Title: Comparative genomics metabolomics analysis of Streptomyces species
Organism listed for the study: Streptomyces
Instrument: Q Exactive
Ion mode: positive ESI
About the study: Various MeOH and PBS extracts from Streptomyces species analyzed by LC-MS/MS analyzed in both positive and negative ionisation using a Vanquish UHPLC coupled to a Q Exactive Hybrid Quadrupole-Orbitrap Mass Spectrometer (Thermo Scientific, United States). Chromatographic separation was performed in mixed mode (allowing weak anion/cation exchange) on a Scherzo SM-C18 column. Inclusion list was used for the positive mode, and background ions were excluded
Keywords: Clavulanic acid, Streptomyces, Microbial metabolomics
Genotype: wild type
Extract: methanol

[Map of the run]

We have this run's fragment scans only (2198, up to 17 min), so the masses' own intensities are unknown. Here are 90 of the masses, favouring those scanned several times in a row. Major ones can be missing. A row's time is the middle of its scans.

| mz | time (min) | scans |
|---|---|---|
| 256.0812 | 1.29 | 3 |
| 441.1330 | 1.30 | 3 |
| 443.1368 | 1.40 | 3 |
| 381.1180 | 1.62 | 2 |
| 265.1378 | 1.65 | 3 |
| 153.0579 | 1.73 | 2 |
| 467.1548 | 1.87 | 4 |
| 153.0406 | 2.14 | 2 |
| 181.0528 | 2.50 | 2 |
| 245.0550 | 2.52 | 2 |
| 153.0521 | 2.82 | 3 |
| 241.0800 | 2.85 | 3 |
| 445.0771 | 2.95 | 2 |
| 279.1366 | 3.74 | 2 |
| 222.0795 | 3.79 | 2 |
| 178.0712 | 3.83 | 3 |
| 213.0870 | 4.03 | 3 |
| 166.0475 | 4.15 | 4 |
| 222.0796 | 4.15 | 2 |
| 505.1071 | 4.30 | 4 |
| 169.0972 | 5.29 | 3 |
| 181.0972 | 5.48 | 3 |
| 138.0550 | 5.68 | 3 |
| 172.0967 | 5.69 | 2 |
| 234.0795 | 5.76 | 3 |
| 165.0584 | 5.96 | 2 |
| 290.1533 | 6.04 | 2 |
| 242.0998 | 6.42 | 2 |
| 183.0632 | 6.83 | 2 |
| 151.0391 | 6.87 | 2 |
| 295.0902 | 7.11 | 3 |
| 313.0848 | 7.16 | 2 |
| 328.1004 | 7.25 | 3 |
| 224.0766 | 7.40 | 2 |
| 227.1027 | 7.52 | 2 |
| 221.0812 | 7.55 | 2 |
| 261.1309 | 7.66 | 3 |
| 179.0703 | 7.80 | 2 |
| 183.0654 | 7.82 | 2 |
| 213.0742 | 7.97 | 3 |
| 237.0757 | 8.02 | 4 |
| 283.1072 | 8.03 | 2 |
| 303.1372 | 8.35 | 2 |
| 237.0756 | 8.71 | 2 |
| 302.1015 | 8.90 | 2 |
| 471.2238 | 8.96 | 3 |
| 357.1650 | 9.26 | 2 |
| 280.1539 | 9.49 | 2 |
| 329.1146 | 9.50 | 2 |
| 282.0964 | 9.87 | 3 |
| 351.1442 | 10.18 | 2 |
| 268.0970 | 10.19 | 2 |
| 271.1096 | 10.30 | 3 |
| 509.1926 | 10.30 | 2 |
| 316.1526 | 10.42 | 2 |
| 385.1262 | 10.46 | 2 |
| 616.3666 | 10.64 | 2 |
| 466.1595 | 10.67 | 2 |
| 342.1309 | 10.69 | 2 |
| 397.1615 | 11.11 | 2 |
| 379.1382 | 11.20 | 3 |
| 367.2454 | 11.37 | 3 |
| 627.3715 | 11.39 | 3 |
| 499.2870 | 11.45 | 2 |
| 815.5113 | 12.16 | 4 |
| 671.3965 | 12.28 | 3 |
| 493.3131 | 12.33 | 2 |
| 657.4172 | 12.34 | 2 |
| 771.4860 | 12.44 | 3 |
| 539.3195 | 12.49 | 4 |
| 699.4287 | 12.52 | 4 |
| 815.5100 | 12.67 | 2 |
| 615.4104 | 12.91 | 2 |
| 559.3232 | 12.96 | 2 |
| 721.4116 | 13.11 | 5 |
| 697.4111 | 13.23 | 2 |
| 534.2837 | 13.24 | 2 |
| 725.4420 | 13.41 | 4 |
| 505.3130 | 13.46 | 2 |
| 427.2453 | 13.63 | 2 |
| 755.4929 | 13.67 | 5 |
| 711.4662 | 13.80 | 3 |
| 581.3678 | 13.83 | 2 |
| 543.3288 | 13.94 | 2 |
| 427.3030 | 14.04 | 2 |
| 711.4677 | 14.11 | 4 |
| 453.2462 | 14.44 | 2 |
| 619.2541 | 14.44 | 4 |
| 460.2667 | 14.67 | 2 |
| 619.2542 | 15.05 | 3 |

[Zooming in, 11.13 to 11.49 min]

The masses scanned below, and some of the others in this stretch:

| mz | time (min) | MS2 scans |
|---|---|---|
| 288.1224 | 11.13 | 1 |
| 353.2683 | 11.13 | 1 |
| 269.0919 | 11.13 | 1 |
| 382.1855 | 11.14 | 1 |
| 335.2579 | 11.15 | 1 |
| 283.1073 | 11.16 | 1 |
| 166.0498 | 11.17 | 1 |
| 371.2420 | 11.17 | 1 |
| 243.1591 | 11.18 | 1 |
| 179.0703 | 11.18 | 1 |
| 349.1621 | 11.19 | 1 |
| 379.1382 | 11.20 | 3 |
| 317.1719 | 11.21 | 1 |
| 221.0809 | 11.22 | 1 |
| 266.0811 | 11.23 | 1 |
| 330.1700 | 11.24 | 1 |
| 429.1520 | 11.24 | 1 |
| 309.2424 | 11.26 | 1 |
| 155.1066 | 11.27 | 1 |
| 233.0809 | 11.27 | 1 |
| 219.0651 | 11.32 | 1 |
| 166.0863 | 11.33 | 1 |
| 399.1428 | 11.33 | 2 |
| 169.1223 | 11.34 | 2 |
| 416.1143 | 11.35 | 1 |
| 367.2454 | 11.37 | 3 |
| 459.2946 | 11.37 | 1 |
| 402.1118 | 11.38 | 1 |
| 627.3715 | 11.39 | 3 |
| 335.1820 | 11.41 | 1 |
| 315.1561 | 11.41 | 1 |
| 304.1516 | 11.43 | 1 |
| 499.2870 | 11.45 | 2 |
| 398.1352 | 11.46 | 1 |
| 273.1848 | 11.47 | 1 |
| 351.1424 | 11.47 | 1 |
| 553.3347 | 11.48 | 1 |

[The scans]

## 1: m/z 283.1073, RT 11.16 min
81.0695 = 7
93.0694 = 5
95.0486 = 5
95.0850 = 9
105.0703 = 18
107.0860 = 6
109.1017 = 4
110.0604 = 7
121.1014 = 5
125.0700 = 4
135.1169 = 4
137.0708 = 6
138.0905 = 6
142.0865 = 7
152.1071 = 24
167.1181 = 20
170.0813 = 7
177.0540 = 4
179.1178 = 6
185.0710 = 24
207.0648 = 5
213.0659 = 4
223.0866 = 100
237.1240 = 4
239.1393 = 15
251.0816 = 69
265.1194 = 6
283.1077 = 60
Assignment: Ion C16H15N2O3+, likely [M+H]+ of C16H14N2O3; structure open. Estimated probability 0.94.
Chance of each structure for C16H14N2O3 [M+H]+: COC(=O)CCC(=O)c1nccc2c1[nH]c1ccccc12 (in silico) 0.12; something else 0.88
Peaks: 283.1077 C16H15N2O3+ precursor; 251.0816 C15H11N2O2+; 223.0866 C14H11N2O+; 213.0659 C12H9N2O2+; 185.0710 C11H9N2O+; 137.0708 C7H9N2O+; 110.0604 C6H8NO+; 107.0860 C8H11+; 105.0703 C8H9+; 95.0486 C6H7O+; 93.0694 C7H9+; 81.0695 C6H9+

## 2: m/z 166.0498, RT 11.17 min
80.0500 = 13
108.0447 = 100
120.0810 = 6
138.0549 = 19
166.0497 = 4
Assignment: Composition C8H8NO3+; not identified further. Estimated probability 0.99.
Peaks: 166.0497 C8H8NO3+ precursor; 138.0549 C7H8NO2+; 108.0447 C6H6NO+; 80.0500 C5H6N+

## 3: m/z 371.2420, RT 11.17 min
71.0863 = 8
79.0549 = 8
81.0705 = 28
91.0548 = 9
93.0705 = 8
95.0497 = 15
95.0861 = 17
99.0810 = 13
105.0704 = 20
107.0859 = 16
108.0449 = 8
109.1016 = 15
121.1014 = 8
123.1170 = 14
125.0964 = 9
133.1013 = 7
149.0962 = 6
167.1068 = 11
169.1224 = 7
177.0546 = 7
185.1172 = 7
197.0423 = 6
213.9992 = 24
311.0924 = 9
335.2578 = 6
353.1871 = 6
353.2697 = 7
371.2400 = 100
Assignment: Low-mass fragments fit 169.1224 C10H17O2+, 149.0962 C10H13O+, 133.1013 C10H13+, 125.0964 C8H13O+, 123.1170 C9H15+, 121.1014 C9H13+, 109.1016 C8H13+, 108.0449 C6H6NO+, 107.0859 C8H11+, 105.0704 C8H9+, 99.0810 C6H11O+, 95.0861 C7H11+, 95.0497 C6H7O+, 93.0705 C7H9+, 91.0548 C7H7+, 81.0705 C6H9+, 79.0549 C6H7+, 71.0863 C5H11+.

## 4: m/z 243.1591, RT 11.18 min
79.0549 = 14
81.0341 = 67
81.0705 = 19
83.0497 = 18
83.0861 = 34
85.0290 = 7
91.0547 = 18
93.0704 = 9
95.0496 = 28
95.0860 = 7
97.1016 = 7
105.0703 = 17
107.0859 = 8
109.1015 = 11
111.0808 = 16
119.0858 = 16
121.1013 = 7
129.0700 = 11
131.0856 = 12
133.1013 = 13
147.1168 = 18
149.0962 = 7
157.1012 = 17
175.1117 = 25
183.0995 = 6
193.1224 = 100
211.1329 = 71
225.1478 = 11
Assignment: Ion C13H23O4+, likely [M+H]+ of C13H22O4; structure open. Estimated probability 0.95.
Peaks: 211.1329 C12H19O3+; 193.1224 C12H17O2+; 175.1117 C12H15O+; 157.1012 C12H13+; 149.0962 C10H13O+; 147.1168 C11H15+; 133.1013 C10H13+; 131.0856 C10H11+; 129.0700 C10H9+; 121.1013 C9H13+; 119.0858 C9H11+; 111.0808 C7H11O+; 109.1015 C8H13+; 107.0859 C8H11+; 105.0703 C8H9+; 97.1016 C7H13+; 95.0860 C7H11+; 95.0496 C6H7O+; 93.0704 C7H9+; 91.0547 C7H7+; 85.0290 C4H5O2+; 83.0861 C6H11+; 83.0497 C5H7O+; 81.0705 C6H9+; 81.0341 C5H5O+; 79.0549 C6H7+

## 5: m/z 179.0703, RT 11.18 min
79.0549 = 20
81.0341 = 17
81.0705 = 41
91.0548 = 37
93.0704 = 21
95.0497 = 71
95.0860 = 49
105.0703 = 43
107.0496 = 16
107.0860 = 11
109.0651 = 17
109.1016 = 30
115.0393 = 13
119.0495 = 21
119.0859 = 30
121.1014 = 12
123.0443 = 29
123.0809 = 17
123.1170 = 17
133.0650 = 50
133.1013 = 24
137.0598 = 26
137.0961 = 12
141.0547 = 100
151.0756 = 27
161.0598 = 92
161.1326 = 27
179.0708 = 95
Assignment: Composition C10H11O3+; not identified further. Estimated probability 0.99.
Peaks: 179.0708 C10H11O3+ precursor; 161.0598 C10H9O2+; 151.0756 C9H11O2+; 141.0547 C7H9O3+; 137.0598 C8H9O2+; 133.0650 C9H9O+; 123.0809 C8H11O+; 123.0443 C7H7O2+; 119.0495 C8H7O+; 115.0393 C5H7O3+; 109.0651 C7H9O+; 107.0860 C8H11+; 107.0496 C7H7O+; 105.0703 C8H9+; 95.0860 C7H11+; 95.0497 C6H7O+; 93.0704 C7H9+; 91.0548 C7H7+; 81.0705 C6H9+; 81.0341 C5H5O+; 79.0549 C6H7+

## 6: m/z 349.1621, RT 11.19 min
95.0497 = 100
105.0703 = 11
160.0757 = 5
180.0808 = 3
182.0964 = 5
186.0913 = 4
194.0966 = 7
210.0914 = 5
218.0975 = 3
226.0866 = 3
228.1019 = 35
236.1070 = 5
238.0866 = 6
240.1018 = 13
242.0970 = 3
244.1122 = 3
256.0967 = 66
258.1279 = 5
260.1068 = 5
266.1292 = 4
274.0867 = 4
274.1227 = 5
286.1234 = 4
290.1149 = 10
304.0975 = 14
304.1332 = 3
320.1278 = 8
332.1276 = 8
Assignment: Low-mass fragments fit 105.0703 C8H9+, 95.0497 C6H7O+.

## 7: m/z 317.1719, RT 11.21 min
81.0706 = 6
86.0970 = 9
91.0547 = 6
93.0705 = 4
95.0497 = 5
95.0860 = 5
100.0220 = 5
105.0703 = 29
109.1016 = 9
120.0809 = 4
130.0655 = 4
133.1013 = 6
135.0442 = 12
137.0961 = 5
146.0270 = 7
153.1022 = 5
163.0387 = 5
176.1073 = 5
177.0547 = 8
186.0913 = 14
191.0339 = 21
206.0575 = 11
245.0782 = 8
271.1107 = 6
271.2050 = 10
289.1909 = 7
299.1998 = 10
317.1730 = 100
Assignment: Low-mass fragments fit 153.1022 C8H13N2O+, 137.0961 C9H13O+, 133.1013 C10H13+, 120.0809 C8H10N+, 109.1016 C8H13+, 105.0703 C8H9+, 95.0860 C7H11+, 95.0497 C6H7O+, 93.0705 C7H9+, 91.0547 C7H7+, 86.0970 C5H12N+, 81.0706 C6H9+.

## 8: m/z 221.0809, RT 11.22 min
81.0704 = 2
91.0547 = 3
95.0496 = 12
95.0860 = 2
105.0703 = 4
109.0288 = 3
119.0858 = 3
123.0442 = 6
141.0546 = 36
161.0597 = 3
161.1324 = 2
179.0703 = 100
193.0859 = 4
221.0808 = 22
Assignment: Composition C12H13O4+; not identified further. Estimated probability 0.98.
Peaks: 221.0808 C12H13O4+ precursor; 179.0703 C10H11O3+; 141.0546 C7H9O3+; 123.0442 C7H7O2+; 105.0703 C8H9+; 95.0496 C6H7O+

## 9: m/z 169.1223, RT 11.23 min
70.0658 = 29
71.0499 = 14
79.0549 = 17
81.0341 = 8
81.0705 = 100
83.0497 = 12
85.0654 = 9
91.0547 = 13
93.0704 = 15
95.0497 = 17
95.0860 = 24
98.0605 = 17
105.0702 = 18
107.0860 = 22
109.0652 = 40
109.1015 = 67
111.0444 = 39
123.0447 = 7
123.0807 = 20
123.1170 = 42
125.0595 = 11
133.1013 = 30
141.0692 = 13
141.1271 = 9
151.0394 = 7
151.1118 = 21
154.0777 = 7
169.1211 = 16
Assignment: Level 4: C10H17O2+.
Peaks: 169.1211 C10H17O2+ precursor; 151.1118 C10H15O+; 141.1271 C9H17O+; 133.1013 C10H13+; 125.0595 C7H9O2+; 123.1170 C9H15+; 123.0807 C8H11O+; 111.0444 C6H7O2+; 109.1015 C8H13+; 109.0652 C7H9O+; 107.0860 C8H11+; 105.0702 C8H9+; 95.0860 C7H11+; 95.0497 C6H7O+; 93.0704 C7H9+; 91.0547 C7H7+; 85.0654 C5H9O+; 83.0497 C5H7O+; 81.0705 C6H9+; 81.0341 C5H5O+; 79.0549 C6H7+; 71.0499 C4H7O+

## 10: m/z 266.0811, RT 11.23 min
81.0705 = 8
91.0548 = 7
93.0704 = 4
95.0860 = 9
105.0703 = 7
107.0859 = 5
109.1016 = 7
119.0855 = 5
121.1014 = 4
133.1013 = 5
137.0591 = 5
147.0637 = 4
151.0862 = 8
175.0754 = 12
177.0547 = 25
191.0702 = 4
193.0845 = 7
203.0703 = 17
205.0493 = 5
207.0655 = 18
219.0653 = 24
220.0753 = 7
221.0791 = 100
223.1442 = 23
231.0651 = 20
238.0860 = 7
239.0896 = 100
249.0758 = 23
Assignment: Tentative composition C16H12NO3+. Much of the strong signal is not assigned to this ion.

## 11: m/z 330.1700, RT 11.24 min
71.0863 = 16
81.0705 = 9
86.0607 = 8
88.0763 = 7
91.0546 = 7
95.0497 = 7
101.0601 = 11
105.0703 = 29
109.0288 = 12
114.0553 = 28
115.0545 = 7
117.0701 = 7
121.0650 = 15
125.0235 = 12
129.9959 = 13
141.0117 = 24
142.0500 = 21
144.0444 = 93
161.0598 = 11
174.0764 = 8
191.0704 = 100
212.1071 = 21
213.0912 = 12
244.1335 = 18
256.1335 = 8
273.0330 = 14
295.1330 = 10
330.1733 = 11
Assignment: Composition C19H24NO4+; not identified further. Estimated probability 0.99.
Peaks: 330.1733 C19H24NO4+ precursor; 295.1330 C19H19O3+; 256.1335 C16H18NO2+; 244.1335 C15H18NO2+; 213.0912 C14H13O2+; 212.1071 C14H14NO+; 191.0704 C11H11O3+; 174.0764 C7H12NO4+; 161.0598 C10H9O2+; 125.0235 C6H5O3+; 121.0650 C8H9O+; 117.0701 C9H9+; 115.0545 C9H7+; 109.0288 C6H5O2+; 105.0703 C8H9+; 101.0601 C5H9O2+; 95.0497 C6H7O+; 91.0546 C7H7+; 81.0705 C6H9+; 71.0863 C5H11+

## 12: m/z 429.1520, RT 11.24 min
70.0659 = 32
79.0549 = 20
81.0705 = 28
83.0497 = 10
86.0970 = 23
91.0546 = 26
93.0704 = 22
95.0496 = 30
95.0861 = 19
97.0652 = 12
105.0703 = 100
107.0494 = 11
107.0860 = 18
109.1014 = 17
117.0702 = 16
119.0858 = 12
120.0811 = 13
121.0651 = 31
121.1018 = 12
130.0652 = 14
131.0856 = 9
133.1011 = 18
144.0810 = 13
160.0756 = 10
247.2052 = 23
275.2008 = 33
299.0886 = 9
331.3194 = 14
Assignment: Low-mass fragments fit 144.0810 C10H10N+, 133.1011 C10H13+, 131.0856 C10H11+, 130.0652 C9H8N+, 121.1018 C9H13+, 121.0651 C8H9O+, 120.0811 C8H10N+, 119.0858 C9H11+, 117.0702 C9H9+, 109.1014 C8H13+, 107.0860 C8H11+, 107.0494 C7H7O+, 105.0703 C8H9+, 97.0652 C6H9O+, 95.0861 C7H11+, 95.0496 C6H7O+, 93.0704 C7H9+, 91.0546 C7H7+, 86.0970 C5H12N+, 83.0497 C5H7O+, 81.0705 C6H9+, 79.0549 C6H7+, 70.0659 C4H8N+.

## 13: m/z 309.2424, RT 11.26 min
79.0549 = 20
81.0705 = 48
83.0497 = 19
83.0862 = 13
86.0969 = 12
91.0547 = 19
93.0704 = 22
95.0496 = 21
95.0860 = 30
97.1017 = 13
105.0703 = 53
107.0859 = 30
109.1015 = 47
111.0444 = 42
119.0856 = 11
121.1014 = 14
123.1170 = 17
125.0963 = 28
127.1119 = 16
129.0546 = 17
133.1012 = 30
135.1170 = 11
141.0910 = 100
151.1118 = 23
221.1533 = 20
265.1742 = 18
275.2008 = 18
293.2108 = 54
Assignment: Formula only (level 4): ion C19H33O3+; adduct uncertain.
Peaks: 293.2108 C18H29O3+; 275.2008 C18H27O2+; 221.1533 C14H21O2+; 151.1118 C10H15O+; 141.0910 C8H13O2+; 135.1170 C10H15+; 133.1012 C10H13+; 129.0546 C6H9O3+; 127.1119 C8H15O+; 125.0963 C8H13O+; 123.1170 C9H15+; 121.1014 C9H13+; 119.0856 C9H11+; 111.0444 C6H7O2+; 109.1015 C8H13+; 107.0859 C8H11+; 105.0703 C8H9+; 97.1017 C7H13+; 95.0860 C7H11+; 95.0496 C6H7O+; 93.0704 C7H9+; 91.0547 C7H7+; 83.0862 C6H11+; 83.0497 C5H7O+; 81.0705 C6H9+; 79.0549 C6H7+

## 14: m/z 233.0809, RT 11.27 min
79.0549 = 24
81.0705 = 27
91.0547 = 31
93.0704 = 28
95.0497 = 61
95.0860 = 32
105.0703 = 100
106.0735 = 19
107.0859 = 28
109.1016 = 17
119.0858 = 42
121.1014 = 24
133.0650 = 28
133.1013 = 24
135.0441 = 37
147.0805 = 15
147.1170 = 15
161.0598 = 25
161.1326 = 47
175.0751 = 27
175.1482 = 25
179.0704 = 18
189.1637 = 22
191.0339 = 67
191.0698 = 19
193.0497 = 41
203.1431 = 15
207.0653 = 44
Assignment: Composition C13H13O4+; not identified further. Estimated probability 1.00.
Chance of each structure for C13H14O5 [M+H-H2O]+: Citrinin, CC1=C2C(=COC(C)C2C)C(=O)C(C(=O)O)=C1O 0.14; something else 0.86
Peaks: 207.0653 C11H11O4+; 193.0497 C10H9O4+; 191.0698 C11H11O3+; 191.0339 C10H7O4+; 179.0704 C10H11O3+; 175.0751 C11H11O2+; 161.0598 C10H9O2+; 147.0805 C10H11O+; 135.0441 C8H7O2+; 133.1013 C10H13+; 133.0650 C9H9O+; 119.0858 C9H11+; 105.0703 C8H9+; 95.0497 C6H7O+; 93.0704 C7H9+; 91.0547 C7H7+; 81.0705 C6H9+; 79.0549 C6H7+

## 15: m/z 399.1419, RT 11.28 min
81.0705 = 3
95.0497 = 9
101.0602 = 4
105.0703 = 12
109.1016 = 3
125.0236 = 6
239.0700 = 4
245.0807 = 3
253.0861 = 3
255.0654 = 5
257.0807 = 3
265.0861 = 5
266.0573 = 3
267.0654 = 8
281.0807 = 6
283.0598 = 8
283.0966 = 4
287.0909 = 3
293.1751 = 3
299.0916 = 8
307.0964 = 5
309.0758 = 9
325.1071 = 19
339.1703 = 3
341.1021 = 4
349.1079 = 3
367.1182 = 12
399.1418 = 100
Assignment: Low-mass fragments fit 125.0236 C6H5O3+, 109.1016 C8H13+, 105.0703 C8H9+, 101.0602 C5H9O2+, 95.0497 C6H7O+, 81.0705 C6H9+.

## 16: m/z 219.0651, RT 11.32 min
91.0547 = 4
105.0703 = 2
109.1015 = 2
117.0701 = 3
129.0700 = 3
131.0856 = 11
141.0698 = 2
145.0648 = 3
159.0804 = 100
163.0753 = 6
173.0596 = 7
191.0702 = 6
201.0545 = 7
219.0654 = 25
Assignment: Composition C12H11O4+; not identified further. Estimated probability 1.00.
Peaks: 219.0654 C12H11O4+ precursor; 201.0545 C12H9O3+; 191.0702 C11H11O3+; 173.0596 C11H9O2+; 163.0753 C10H11O2+; 131.0856 C10H11+; 91.0547 C7H7+

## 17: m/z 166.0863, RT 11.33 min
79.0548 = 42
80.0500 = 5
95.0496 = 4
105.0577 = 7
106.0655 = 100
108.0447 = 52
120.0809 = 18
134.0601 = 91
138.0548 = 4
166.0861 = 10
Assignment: Composition C9H12NO2+; not identified further. Estimated probability 1.00.
Peaks: 166.0861 C9H12NO2+ precursor; 134.0601 C8H8NO+; 120.0809 C8H10N+; 108.0447 C6H6NO+; 106.0655 C7H8N+; 80.0500 C5H6N+; 79.0548 C6H7+

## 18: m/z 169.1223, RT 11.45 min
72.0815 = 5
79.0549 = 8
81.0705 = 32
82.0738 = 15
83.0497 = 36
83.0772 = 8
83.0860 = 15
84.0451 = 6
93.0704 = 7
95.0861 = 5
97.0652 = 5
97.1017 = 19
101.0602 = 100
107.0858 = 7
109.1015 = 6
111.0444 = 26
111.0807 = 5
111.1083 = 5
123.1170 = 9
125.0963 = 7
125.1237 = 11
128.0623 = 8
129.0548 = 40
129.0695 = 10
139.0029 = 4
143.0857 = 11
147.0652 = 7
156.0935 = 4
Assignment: Ion C10H17O2+, likely [M+H]+ of C10H16O2; structure open. Estimated probability 0.89.
Chance of each structure for C10H16O2 [M+H]+: cicrotoic acid, CC(=CC(=O)O)C1CCCCC1 0.07; cyclopentyl 2-methylbut-2-enoate, CC=C(C)C(=O)OC1CCCC1 0.04; something else 0.89
Peaks: 125.0963 C8H13O+; 123.1170 C9H15+; 111.0807 C7H11O+; 111.0444 C6H7O2+; 109.1015 C8H13+; 107.0858 C8H11+; 101.0602 C5H9O2+; 97.1017 C7H13+; 97.0652 C6H9O+; 95.0861 C7H11+; 93.0704 C7H9+; 83.0860 C6H11+; 83.0497 C5H7O+; 81.0705 C6H9+; 79.0549 C6H7+

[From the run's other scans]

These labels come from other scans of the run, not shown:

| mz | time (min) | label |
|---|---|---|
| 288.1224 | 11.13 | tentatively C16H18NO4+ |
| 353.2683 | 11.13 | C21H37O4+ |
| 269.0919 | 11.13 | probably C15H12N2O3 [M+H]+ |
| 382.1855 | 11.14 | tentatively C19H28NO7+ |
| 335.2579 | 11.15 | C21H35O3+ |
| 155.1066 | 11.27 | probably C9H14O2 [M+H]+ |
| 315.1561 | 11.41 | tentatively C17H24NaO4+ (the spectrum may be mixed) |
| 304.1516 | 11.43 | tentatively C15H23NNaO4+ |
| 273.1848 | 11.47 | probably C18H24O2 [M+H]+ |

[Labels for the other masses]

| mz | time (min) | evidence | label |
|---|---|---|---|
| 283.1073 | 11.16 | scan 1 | probably C16H14N2O3 [M+H]+ |
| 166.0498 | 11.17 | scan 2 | C8H8NO3+ |
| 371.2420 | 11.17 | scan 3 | no label |
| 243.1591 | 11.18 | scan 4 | probably C13H22O4 [M+H]+ |
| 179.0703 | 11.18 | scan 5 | C10H11O3+ |
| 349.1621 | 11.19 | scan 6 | no label |
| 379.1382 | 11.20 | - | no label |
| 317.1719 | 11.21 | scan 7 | no label |
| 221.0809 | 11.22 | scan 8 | C12H13O4+ |
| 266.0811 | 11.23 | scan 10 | tentatively C16H12NO3+ (the spectrum may be mixed) |
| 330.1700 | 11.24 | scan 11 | C19H24NO4+ |
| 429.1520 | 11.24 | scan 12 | no label |
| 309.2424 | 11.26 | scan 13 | C19H33O3+ |
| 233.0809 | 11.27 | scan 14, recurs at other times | C13H13O4+ (perhaps background, or a peak's tail) |
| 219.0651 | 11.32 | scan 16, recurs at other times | C12H11O4+ (perhaps background, or a peak's tail) |
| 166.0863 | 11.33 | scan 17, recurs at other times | C9H12NO2+ (perhaps background, or a peak's tail) |
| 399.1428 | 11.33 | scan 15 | no label |
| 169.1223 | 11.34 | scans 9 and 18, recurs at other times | probably C10H16O2 [M+H]+ (perhaps background, or a peak's tail) |
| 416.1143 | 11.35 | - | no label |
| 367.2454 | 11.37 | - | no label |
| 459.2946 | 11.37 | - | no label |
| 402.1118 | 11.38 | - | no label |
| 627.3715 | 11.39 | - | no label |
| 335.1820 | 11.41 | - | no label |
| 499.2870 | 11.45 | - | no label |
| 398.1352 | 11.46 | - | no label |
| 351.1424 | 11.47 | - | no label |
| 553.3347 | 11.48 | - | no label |